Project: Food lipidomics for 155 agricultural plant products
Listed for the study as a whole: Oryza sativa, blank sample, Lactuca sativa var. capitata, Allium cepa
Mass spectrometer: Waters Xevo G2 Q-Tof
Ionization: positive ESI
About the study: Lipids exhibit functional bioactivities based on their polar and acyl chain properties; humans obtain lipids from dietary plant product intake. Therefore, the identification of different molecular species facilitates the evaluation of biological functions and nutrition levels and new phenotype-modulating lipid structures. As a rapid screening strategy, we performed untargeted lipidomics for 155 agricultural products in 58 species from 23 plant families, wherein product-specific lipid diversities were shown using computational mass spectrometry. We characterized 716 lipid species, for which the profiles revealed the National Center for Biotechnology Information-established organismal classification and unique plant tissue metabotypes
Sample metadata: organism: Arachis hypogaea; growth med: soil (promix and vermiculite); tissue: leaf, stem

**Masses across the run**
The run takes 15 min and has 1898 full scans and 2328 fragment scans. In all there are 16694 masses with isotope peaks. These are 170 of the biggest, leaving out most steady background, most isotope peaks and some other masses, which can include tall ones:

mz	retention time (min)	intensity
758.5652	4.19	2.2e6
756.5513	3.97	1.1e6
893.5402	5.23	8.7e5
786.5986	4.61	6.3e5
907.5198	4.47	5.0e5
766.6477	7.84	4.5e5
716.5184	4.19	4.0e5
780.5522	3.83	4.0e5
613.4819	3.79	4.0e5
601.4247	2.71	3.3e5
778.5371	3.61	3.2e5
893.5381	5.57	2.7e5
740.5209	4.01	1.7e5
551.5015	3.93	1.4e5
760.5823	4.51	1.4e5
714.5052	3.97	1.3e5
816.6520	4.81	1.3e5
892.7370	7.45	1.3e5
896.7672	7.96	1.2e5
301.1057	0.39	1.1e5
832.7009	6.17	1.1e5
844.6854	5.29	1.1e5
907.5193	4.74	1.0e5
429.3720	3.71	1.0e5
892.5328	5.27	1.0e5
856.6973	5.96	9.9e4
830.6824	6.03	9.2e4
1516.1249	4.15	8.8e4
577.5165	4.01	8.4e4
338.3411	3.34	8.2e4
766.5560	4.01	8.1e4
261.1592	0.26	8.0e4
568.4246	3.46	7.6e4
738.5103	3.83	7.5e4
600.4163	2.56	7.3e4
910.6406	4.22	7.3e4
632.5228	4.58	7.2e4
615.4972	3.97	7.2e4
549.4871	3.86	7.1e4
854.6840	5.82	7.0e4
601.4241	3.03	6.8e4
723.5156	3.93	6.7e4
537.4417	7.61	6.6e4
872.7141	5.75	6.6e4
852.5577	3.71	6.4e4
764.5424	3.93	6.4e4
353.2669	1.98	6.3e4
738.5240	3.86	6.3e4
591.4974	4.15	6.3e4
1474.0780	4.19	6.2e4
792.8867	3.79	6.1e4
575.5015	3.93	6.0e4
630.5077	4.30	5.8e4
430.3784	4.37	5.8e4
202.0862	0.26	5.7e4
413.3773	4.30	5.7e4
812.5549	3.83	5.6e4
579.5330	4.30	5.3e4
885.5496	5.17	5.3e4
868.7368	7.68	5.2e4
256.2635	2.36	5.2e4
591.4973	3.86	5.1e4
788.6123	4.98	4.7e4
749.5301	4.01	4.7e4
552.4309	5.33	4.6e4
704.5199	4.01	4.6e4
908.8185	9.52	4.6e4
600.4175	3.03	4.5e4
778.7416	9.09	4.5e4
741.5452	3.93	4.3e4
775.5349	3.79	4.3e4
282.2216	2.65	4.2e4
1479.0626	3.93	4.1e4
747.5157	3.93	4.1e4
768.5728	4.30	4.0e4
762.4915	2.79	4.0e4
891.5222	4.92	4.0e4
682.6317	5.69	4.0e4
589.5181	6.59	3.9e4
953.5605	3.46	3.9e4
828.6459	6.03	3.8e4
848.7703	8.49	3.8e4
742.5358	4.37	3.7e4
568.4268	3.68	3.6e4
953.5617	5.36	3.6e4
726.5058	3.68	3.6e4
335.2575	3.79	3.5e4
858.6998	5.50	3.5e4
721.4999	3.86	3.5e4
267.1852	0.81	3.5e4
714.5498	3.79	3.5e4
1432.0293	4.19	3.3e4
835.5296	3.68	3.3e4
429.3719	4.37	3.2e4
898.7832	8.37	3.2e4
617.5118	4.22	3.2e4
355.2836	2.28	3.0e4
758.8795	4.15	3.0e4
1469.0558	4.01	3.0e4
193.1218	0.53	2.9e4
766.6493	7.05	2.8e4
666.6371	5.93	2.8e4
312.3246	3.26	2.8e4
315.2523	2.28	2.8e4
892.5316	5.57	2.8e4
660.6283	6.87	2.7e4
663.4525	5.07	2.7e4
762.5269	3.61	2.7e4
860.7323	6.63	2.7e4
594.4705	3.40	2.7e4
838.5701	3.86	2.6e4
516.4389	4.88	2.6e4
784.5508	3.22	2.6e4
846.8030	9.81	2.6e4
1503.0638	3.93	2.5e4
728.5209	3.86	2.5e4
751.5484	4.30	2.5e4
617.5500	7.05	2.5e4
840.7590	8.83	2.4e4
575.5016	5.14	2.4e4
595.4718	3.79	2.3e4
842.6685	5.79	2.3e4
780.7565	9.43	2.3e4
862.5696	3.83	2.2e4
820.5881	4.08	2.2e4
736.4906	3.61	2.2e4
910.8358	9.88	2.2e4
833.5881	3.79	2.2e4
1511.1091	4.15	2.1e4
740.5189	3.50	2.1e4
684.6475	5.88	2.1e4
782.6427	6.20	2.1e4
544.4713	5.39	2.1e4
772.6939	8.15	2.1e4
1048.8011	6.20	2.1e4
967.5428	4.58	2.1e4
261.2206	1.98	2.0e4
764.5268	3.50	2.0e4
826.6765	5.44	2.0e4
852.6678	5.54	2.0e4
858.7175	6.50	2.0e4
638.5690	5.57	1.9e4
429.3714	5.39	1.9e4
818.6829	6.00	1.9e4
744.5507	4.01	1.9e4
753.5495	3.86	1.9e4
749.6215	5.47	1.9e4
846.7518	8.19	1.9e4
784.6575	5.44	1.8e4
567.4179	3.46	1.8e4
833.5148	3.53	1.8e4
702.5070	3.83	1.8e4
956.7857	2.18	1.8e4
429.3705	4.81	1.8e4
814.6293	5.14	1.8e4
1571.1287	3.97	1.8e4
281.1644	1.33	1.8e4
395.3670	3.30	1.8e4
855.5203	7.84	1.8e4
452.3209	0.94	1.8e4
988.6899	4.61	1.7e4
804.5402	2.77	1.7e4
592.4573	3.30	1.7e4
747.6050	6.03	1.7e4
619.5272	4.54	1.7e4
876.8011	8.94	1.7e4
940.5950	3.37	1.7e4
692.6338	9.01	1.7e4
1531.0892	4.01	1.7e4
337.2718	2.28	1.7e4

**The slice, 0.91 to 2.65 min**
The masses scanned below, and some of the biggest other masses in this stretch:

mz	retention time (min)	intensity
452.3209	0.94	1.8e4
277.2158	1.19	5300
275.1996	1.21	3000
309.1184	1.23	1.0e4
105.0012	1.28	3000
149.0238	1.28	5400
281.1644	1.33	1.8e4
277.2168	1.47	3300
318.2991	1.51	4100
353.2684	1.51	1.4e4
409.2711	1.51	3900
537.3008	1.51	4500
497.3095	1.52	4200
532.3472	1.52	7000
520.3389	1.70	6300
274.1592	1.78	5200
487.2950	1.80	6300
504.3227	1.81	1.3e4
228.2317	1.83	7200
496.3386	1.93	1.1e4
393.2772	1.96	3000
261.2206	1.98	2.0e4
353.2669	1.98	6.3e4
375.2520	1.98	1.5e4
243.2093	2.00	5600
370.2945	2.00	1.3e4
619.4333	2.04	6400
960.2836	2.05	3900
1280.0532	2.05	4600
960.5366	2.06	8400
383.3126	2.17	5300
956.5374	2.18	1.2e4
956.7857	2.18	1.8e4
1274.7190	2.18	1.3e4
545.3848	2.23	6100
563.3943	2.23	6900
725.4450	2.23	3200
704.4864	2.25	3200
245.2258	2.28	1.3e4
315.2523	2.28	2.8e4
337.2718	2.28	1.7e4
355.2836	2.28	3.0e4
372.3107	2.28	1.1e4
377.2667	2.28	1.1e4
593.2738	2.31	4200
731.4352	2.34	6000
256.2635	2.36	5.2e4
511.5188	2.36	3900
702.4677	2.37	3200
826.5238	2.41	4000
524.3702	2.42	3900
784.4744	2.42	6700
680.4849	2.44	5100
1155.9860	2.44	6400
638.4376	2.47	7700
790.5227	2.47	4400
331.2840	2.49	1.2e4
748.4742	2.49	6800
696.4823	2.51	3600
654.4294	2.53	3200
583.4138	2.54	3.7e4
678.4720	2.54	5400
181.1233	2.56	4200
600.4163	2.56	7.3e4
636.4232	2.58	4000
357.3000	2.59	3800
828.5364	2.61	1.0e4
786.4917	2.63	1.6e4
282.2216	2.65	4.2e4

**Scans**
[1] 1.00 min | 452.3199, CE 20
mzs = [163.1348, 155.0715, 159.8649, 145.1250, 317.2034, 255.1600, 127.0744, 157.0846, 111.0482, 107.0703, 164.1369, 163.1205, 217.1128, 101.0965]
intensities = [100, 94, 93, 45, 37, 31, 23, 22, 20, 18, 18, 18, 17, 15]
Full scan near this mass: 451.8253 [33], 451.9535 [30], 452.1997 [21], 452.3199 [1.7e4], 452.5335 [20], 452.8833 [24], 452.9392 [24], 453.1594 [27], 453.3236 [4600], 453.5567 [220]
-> Ion formula probably C22H46NO8+.
Fragment ions:
- 101.0965 = C6H13O+
- 107.0703 = C4H11O3+
- 127.0744 = C7H11O2+
- 155.0715 = C8H11O3+
- 157.0846 = C8H13O3+

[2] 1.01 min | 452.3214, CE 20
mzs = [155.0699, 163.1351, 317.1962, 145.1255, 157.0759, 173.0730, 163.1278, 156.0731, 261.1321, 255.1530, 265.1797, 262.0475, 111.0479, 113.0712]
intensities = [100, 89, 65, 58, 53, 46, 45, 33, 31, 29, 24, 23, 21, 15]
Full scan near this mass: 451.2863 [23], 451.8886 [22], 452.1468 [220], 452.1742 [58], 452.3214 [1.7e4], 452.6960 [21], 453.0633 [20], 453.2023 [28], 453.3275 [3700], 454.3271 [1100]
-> Composition C22H46NO8+; not identified further. This scan alone may not settle the call. Some main peaks are unassigned, so the spectrum may be mixed.

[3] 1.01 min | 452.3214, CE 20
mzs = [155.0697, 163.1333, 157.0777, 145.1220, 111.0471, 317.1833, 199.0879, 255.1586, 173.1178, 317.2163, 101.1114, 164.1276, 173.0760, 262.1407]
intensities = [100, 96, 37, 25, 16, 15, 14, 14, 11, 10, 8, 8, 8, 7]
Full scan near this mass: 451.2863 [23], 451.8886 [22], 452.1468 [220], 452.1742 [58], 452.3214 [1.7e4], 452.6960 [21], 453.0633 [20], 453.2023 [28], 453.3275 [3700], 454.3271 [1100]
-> [M+NH4]+ of C22H42O8; a weak lead is Bis[2-(2-butoxyethoxy)ethyl] hexandioate, CCCCOCCOCCOC(=O)CCCCC(=O)OCCOCCOCCCC or something close to it.
Fragment ions:
- 145.1220 = C8H17O2+
- 155.0697 = C8H11O3+
- 163.1333 = C8H19O3+
- 164.1276 = C7H18NO3+
- 173.1178 = C9H17O3+

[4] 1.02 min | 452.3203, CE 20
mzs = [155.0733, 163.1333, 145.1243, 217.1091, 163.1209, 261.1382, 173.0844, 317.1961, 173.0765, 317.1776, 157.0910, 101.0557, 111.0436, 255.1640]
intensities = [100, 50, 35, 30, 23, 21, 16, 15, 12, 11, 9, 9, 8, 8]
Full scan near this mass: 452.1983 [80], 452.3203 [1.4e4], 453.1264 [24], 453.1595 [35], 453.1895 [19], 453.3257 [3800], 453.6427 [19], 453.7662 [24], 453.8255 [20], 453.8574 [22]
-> Composition C22H46NO8+; not identified further. This scan alone may not settle the call.
Fragment ions:
- 111.0436 = C6H7O2+
- 163.1333 = C8H19O3+

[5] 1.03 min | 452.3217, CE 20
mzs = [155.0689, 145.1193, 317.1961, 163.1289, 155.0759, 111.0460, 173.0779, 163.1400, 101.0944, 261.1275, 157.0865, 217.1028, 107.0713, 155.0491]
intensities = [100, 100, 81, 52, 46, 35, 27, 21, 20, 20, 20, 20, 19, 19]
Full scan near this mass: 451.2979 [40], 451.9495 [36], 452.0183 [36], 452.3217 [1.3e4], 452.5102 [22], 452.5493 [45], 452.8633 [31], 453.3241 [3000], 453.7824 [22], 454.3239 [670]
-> Composition C22H46NO8+; not identified further. This scan alone may not settle the call. Some main peaks are unassigned, so the spectrum may be mixed.

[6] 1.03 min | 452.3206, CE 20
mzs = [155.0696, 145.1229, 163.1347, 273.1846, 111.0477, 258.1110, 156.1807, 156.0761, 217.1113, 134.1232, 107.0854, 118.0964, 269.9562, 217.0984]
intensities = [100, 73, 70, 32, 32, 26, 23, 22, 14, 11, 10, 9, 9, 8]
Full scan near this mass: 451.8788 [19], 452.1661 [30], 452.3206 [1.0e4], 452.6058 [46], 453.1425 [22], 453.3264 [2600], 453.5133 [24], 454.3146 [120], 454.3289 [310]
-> [M+NH4]+ of C22H42O8; a weak lead is Bis[2-(2-butoxyethoxy)ethyl] hexandioate, CCCCOCCOCCOC(=O)CCCCC(=O)OCCOCCOCCCC or something close to it.
Fragment ions:
- 107.0854 = C8H11+
- 145.1229 = C8H17O2+
- 155.0696 = C8H11O3+
- 163.1347 = C8H19O3+

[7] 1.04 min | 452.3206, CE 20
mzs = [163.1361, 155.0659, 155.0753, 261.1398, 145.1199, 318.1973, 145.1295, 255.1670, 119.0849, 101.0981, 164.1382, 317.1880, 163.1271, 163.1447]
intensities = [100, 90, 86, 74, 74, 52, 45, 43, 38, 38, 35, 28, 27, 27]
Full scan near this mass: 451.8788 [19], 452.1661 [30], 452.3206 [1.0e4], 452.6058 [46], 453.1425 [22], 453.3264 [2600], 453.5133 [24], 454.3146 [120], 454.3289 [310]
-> Ion formula probably C22H46NO8+. Some main peaks are unassigned, so the spectrum may be mixed.

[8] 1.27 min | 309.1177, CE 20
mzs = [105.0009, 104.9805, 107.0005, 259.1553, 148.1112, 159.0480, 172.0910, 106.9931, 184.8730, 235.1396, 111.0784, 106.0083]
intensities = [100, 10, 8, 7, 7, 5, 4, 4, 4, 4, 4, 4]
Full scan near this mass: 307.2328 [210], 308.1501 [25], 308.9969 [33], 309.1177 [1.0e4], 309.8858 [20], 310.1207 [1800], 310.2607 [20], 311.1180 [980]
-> Ion formula probably C13H25O4S2+.
Fragment ions:
- 105.0009 = C3H5O2S+
- 159.0480 = C7H11O2S+ loss of C6H14O2S

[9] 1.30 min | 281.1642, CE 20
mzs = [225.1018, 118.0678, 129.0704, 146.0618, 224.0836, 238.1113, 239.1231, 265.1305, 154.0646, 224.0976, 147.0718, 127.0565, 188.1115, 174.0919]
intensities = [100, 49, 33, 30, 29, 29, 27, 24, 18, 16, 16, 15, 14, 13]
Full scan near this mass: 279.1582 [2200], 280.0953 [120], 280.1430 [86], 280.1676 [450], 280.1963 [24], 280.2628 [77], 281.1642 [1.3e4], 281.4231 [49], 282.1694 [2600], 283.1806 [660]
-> Ion formula probably C18H21N2O+. Some main peaks are unassigned, so the spectrum may be mixed.

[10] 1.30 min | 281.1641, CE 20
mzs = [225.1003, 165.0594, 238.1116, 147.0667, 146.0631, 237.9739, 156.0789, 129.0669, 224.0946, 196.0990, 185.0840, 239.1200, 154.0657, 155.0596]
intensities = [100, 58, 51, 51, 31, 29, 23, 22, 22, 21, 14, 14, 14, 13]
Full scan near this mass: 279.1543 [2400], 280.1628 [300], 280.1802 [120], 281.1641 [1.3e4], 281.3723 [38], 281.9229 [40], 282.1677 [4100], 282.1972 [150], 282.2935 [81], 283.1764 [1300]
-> Ion formula probably C18H21N2O+.
Fragment ions:
- 154.0657 = C11H8N+ loss of C7H13NO
- 155.0596 = C10H7N2+ loss of C8H14O
- 225.1003 = C14H13N2O+ loss of C4H8
- 239.1200 = C15H15N2O+ loss of C3H6

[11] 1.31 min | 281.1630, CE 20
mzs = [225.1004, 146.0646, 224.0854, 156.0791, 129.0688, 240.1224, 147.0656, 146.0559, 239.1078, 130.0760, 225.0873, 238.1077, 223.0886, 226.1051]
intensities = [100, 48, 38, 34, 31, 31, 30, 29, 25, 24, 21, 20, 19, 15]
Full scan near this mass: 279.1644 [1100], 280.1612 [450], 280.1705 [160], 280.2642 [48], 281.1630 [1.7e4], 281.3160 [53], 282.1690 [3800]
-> Losses from the precursor: C4H8 to 225.1004. No formula scored well. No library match.

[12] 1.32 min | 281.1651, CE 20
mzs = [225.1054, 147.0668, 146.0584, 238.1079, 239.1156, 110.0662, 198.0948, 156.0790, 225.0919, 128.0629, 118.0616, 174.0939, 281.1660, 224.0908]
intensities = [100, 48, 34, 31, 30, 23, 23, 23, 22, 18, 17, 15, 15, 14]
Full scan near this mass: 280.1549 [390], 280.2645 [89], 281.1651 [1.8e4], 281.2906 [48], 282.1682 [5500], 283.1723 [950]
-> Ion formula probably C18H21N2O+. Some main peaks are unassigned, so the spectrum may be mixed.

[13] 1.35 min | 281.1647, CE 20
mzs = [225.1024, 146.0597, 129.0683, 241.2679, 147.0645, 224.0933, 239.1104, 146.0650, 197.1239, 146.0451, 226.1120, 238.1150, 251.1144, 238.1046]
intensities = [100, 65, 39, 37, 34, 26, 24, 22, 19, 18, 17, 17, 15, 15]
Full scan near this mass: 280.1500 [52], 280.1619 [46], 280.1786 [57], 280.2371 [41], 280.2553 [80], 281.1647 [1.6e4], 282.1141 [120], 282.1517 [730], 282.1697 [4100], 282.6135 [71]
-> Ion formula probably C18H21N2O+. Some main peaks are unassigned, so the spectrum may be mixed.

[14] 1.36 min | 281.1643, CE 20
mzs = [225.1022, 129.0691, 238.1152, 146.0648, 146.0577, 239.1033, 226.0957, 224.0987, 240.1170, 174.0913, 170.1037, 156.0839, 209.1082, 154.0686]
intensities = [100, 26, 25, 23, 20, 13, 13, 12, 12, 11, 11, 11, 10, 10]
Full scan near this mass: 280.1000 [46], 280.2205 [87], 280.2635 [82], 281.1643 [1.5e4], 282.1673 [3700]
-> Ion formula probably C18H21N2O+. Some main peaks are unassigned, so the spectrum may be mixed.

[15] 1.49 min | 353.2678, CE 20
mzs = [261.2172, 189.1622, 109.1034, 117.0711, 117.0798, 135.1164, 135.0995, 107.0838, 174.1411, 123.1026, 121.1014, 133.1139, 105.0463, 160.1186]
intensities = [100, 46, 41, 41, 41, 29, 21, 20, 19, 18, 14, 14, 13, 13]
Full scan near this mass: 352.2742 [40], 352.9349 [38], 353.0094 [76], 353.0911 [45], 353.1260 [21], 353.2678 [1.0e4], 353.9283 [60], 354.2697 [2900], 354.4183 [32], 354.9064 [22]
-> Composition C21H37O4+; not identified further. This scan alone may not settle the call. Some main peaks are unassigned, so the spectrum may be mixed.

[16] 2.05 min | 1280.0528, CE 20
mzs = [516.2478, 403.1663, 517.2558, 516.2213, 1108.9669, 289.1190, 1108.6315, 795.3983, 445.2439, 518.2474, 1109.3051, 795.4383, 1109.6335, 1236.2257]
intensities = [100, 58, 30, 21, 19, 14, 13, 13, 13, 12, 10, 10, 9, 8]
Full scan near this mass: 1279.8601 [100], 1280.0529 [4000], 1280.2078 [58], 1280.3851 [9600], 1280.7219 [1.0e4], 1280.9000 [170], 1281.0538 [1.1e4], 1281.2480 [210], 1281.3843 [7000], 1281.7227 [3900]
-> Likely multiply charged ion. This ion alone may not settle the call. The spectrum may be mixed.

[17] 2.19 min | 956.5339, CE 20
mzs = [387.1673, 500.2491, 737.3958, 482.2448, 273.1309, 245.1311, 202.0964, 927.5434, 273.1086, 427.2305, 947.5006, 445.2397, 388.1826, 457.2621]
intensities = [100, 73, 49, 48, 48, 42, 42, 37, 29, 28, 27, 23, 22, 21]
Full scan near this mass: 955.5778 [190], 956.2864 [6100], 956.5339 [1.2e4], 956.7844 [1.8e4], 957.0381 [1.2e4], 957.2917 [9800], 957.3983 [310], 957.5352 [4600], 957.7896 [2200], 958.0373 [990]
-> Likely multiply charged ion. This ion alone may not settle the call. The spectrum may be mixed.

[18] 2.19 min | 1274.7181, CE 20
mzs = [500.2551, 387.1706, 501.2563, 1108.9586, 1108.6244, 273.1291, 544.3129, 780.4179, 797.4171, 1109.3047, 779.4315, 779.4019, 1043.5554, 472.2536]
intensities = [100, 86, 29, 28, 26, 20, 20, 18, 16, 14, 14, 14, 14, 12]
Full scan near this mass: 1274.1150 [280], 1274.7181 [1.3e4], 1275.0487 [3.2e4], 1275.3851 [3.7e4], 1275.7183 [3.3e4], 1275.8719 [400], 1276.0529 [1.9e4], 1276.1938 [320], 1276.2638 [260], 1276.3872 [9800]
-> Likely multiply charged ion. This ion alone may not settle the call. The spectrum may be mixed.

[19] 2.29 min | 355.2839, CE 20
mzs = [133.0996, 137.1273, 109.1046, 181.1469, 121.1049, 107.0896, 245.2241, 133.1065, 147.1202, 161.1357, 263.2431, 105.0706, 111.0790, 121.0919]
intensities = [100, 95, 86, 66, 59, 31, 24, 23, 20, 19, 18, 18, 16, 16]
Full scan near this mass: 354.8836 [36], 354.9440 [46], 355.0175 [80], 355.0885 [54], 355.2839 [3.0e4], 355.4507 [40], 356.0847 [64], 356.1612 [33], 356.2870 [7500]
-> Likely formula C21H38O4 ([M+H]+, ion C21H39O4+). Some main peaks are unassigned, so the spectrum may be mixed.

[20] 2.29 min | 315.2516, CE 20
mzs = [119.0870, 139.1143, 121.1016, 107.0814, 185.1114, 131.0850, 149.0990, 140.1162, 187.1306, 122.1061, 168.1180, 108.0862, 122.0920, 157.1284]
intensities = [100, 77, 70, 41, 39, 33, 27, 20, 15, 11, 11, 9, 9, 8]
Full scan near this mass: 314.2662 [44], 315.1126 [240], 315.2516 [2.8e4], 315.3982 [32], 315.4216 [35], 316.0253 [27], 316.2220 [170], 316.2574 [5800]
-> Likely formula C18H34O4 ([M+H]+, ion C18H35O4+). Some main peaks are unassigned, so the spectrum may be mixed.

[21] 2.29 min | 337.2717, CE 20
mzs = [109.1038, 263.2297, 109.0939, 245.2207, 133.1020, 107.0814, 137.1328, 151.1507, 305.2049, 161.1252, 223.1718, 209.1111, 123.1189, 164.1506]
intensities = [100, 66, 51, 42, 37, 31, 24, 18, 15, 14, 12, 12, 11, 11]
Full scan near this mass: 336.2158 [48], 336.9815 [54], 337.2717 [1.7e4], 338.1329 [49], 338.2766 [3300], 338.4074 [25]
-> Comes out with scan 19, and together they fit one molecule, C21H38O4, as [M+H]+ there and [M+H-H2O]+ here. That would make the ion C21H37O3+.

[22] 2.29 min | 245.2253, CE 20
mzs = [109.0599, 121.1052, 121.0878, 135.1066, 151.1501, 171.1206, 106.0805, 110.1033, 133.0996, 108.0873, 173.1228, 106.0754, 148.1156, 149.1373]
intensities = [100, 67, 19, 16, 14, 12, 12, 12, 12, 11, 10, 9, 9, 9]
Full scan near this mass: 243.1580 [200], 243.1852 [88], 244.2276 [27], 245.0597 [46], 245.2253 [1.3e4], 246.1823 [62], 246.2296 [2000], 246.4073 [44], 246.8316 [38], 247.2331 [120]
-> Comes out with scan 19, whose fragments include this mass, so it may be a piece formed before the scan. Going by this scan only: Ion formula probably C18H29+. May be an in-source fragment. Some main peaks are unassigned, so the spectrum may be mixed.

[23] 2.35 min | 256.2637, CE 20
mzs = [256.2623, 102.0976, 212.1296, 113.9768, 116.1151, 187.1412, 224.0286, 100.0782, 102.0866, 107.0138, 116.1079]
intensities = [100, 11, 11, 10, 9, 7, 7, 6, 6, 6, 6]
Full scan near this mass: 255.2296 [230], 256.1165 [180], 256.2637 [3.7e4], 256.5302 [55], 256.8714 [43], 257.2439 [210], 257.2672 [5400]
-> Ion formula probably C16H34NO+. This scan alone may not settle the call.

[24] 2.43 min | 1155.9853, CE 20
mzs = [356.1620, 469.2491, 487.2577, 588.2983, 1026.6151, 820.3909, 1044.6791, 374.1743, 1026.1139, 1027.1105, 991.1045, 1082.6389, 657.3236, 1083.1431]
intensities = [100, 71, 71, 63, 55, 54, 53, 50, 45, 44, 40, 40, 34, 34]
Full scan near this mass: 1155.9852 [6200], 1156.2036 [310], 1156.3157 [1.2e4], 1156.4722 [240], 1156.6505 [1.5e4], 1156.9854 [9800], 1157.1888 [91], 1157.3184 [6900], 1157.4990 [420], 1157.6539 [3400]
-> Likely multiply charged ion. This ion alone may not settle the call. The spectrum may be mixed.

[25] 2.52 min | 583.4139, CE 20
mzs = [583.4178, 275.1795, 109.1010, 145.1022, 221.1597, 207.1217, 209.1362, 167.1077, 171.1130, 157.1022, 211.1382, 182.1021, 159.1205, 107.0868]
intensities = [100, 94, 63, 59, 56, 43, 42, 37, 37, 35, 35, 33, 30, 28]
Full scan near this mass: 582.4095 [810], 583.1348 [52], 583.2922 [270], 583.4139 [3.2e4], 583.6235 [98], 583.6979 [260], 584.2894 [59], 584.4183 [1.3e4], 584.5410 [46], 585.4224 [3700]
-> Composition C40H55O3+; not identified further. This ion alone may not settle the call.

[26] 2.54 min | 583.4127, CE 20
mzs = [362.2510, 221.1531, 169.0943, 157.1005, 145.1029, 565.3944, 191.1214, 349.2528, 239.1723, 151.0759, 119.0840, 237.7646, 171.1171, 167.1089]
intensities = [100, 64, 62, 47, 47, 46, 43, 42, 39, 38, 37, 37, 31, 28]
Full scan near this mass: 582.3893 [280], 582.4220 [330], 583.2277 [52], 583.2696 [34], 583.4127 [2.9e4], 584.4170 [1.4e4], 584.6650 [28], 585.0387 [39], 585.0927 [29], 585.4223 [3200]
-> Ion formula probably C40H55O3+. This ion alone may not settle the call.

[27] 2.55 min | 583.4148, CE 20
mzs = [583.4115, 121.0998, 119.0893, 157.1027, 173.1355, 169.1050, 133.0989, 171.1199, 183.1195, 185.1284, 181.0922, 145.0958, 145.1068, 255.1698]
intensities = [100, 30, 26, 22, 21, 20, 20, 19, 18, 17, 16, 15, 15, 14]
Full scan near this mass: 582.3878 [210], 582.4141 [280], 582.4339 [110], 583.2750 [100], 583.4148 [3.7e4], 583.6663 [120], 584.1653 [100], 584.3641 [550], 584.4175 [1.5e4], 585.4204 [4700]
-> Ion formula probably C40H55O3+. Some main peaks are unassigned, so the spectrum may be mixed.

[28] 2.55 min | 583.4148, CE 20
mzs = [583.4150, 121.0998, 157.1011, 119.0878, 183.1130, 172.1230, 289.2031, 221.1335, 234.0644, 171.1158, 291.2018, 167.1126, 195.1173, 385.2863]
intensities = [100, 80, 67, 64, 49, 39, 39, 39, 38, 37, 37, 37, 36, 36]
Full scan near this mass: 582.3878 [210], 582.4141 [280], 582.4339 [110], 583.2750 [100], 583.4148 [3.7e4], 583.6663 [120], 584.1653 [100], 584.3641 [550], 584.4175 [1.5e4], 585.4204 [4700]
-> Ion formula probably C40H55O3+. Class: Prenol lipids.
Candidates for C40H56O4 [M+H-H2O]+, with the chance of each:
- violaxanthin, CC(C=CC=C(C)C=CC12OC1(C)CC(O)CC2(C)C)=CC=CC=C(C)C=CC=C(C)C=CC12OC1(C)CC(O)CC2(C)C: 0.14
- 9'-cis-neoxanthin, CC(C=C=C1C(C)(C)CC(O)CC1(C)O)=CC=CC(C)=CC=CC=C(C)C=CC=C(C)C=CC12OC1(C)CC(O)CC2(C)C: 0.07
- something else: 0.79
Fragment ions:
- 157.1011 = C12H13+
- 171.1158 = C13H15+
- 195.1173 = C15H15+
- 221.1335 = C17H17+
- 385.2863 = C29H37+ loss of C11H18O3
- 583.4150 = C40H55O3+ (precursor)

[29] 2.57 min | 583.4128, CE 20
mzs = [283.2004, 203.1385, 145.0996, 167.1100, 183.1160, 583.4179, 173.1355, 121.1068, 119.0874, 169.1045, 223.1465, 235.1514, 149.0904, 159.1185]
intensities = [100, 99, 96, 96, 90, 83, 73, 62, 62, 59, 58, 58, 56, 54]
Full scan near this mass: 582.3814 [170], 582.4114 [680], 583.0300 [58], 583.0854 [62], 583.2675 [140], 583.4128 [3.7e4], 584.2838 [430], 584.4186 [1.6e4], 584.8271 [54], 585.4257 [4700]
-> Ion formula probably C40H55O3+. Some main peaks are unassigned, so the spectrum may be mixed.

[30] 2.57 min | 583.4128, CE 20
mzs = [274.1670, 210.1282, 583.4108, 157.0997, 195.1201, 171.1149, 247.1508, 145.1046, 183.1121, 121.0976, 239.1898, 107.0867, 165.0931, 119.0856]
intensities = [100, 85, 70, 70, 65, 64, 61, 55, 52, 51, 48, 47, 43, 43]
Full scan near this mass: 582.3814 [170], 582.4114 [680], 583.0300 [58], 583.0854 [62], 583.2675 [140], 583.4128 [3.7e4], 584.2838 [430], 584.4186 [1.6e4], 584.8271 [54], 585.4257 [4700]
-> Ion formula probably C40H55O3+. Some main peaks are unassigned, so the spectrum may be mixed.

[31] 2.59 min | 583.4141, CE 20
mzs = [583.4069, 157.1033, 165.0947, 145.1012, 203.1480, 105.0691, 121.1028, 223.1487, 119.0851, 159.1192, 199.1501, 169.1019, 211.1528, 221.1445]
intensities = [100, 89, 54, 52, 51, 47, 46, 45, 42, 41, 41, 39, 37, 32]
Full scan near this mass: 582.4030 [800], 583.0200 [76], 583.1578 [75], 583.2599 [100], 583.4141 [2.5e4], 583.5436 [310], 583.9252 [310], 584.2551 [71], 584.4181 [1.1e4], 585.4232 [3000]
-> No formula scored well. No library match.

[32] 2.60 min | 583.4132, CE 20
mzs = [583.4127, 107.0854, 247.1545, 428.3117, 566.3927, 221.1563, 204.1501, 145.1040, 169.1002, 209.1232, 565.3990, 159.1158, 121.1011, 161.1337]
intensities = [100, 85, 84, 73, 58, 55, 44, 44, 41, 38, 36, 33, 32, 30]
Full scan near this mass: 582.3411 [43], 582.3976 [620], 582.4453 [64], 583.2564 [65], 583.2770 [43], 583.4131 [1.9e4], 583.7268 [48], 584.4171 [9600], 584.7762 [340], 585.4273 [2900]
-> Ion formula probably C40H55O3+.

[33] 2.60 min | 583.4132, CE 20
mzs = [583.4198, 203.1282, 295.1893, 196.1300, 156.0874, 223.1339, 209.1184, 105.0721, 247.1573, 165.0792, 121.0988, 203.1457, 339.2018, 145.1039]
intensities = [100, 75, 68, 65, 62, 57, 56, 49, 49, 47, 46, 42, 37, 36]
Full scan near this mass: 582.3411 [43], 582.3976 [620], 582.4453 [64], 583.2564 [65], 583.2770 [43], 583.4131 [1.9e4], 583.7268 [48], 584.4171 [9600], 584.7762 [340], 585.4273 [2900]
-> Composition C40H55O3+; not identified further. This ion alone may not settle the call. Some main peaks are unassigned, so the spectrum may be mixed.

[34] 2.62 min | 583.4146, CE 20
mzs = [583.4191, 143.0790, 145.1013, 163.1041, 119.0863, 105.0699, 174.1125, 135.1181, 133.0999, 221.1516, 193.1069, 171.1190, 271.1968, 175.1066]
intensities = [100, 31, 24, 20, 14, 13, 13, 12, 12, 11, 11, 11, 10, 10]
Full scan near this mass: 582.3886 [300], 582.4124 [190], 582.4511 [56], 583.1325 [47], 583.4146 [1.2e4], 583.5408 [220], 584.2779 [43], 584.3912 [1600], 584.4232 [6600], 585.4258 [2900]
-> Ion formula probably C40H55O3+.

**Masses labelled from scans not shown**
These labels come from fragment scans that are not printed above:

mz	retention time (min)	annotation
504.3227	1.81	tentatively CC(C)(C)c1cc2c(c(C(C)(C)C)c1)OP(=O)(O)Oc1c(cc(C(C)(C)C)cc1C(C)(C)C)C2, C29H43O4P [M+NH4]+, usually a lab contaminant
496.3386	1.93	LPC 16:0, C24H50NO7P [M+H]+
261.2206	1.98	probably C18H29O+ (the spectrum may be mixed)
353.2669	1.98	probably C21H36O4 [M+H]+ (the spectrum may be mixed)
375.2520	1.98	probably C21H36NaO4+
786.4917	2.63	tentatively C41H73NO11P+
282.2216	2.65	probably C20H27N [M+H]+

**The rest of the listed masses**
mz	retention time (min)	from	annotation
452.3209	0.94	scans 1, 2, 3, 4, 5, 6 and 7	tentatively Bis[2-(2-butoxyethoxy)ethyl] hexandioate or an isomer, C22H42O8 [M+NH4]+, usually a lab contaminant
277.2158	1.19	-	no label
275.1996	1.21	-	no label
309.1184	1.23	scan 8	tentatively C13H25O4S2+
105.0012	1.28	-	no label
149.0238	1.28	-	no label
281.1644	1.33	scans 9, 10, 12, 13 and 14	tentatively C18H21N2O+ (the spectrum may be mixed)
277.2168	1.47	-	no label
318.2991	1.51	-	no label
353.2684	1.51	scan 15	probably C21H37O4+ (the spectrum may be mixed)
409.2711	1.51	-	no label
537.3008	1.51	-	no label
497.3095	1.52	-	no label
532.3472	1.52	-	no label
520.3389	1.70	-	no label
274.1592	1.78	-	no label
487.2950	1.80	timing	probably [M+H]+ of the molecule that gives 504.3227 (C29H43O4P), usually a lab contaminant
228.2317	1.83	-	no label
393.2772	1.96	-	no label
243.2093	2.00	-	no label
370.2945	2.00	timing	probably [M+NH4]+ of the molecule that gives 353.2669 (C21H36O4)
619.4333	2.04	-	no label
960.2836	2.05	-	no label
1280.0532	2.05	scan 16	probably a multiply charged ion
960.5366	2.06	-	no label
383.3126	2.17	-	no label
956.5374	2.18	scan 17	probably a multiply charged ion
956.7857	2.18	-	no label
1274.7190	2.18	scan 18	probably a multiply charged ion
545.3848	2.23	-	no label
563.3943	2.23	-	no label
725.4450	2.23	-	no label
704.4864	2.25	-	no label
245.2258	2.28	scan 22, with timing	C18H29+, probably an in-source fragment of the molecule that gives 355.2836 (C21H38O4)
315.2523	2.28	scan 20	probably C18H34O4 [M+H]+ (the spectrum may be mixed)
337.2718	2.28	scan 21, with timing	probably [M+H-H2O]+ of the molecule that gives 355.2836 (C21H38O4)
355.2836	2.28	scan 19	probably C21H38O4 [M+H]+ (the spectrum may be mixed)
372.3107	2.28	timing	probably [M+NH4]+ of the molecule that gives 355.2836 (C21H38O4)
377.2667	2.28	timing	probably [M+Na]+ of the molecule that gives 355.2836 (C21H38O4)
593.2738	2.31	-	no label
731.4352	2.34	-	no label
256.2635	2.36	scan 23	tentatively C16H34NO+
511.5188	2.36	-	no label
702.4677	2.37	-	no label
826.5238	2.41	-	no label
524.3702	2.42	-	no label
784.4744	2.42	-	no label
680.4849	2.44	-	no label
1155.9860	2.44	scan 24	probably a multiply charged ion
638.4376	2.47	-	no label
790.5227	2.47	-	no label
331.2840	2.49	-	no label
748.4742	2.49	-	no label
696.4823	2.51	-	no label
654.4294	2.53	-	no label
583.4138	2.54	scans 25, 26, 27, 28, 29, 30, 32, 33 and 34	probably C40H55O3+
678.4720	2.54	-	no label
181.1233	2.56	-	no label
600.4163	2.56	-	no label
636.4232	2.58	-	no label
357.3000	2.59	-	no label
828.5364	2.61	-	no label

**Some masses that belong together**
- At 1.81 min, 2 masses probably come from one molecule, tentatively CC(C)(C)c1cc2c(c(C(C)(C)C)c1)OP(=O)(O)Oc1c(cc(C(C)(C)C)cc1C(C)(C)C)C2 (C29H43O4P), usually a lab contaminant: 504.3227 [M+NH4]+ and 487.2950 [M+H]+.
- At 1.98 min, 2 masses probably come from one molecule, C21H36O4: 353.2669 [M+H]+ and 370.2945 [M+NH4]+.
- At 2.28 min, 5 masses probably come from one molecule, C21H38O4: 355.2836 [M+H]+, 377.2667 [M+Na]+, 372.3107 [M+NH4]+, 337.2718 [M+H-H2O]+ and 245.2258 fragment.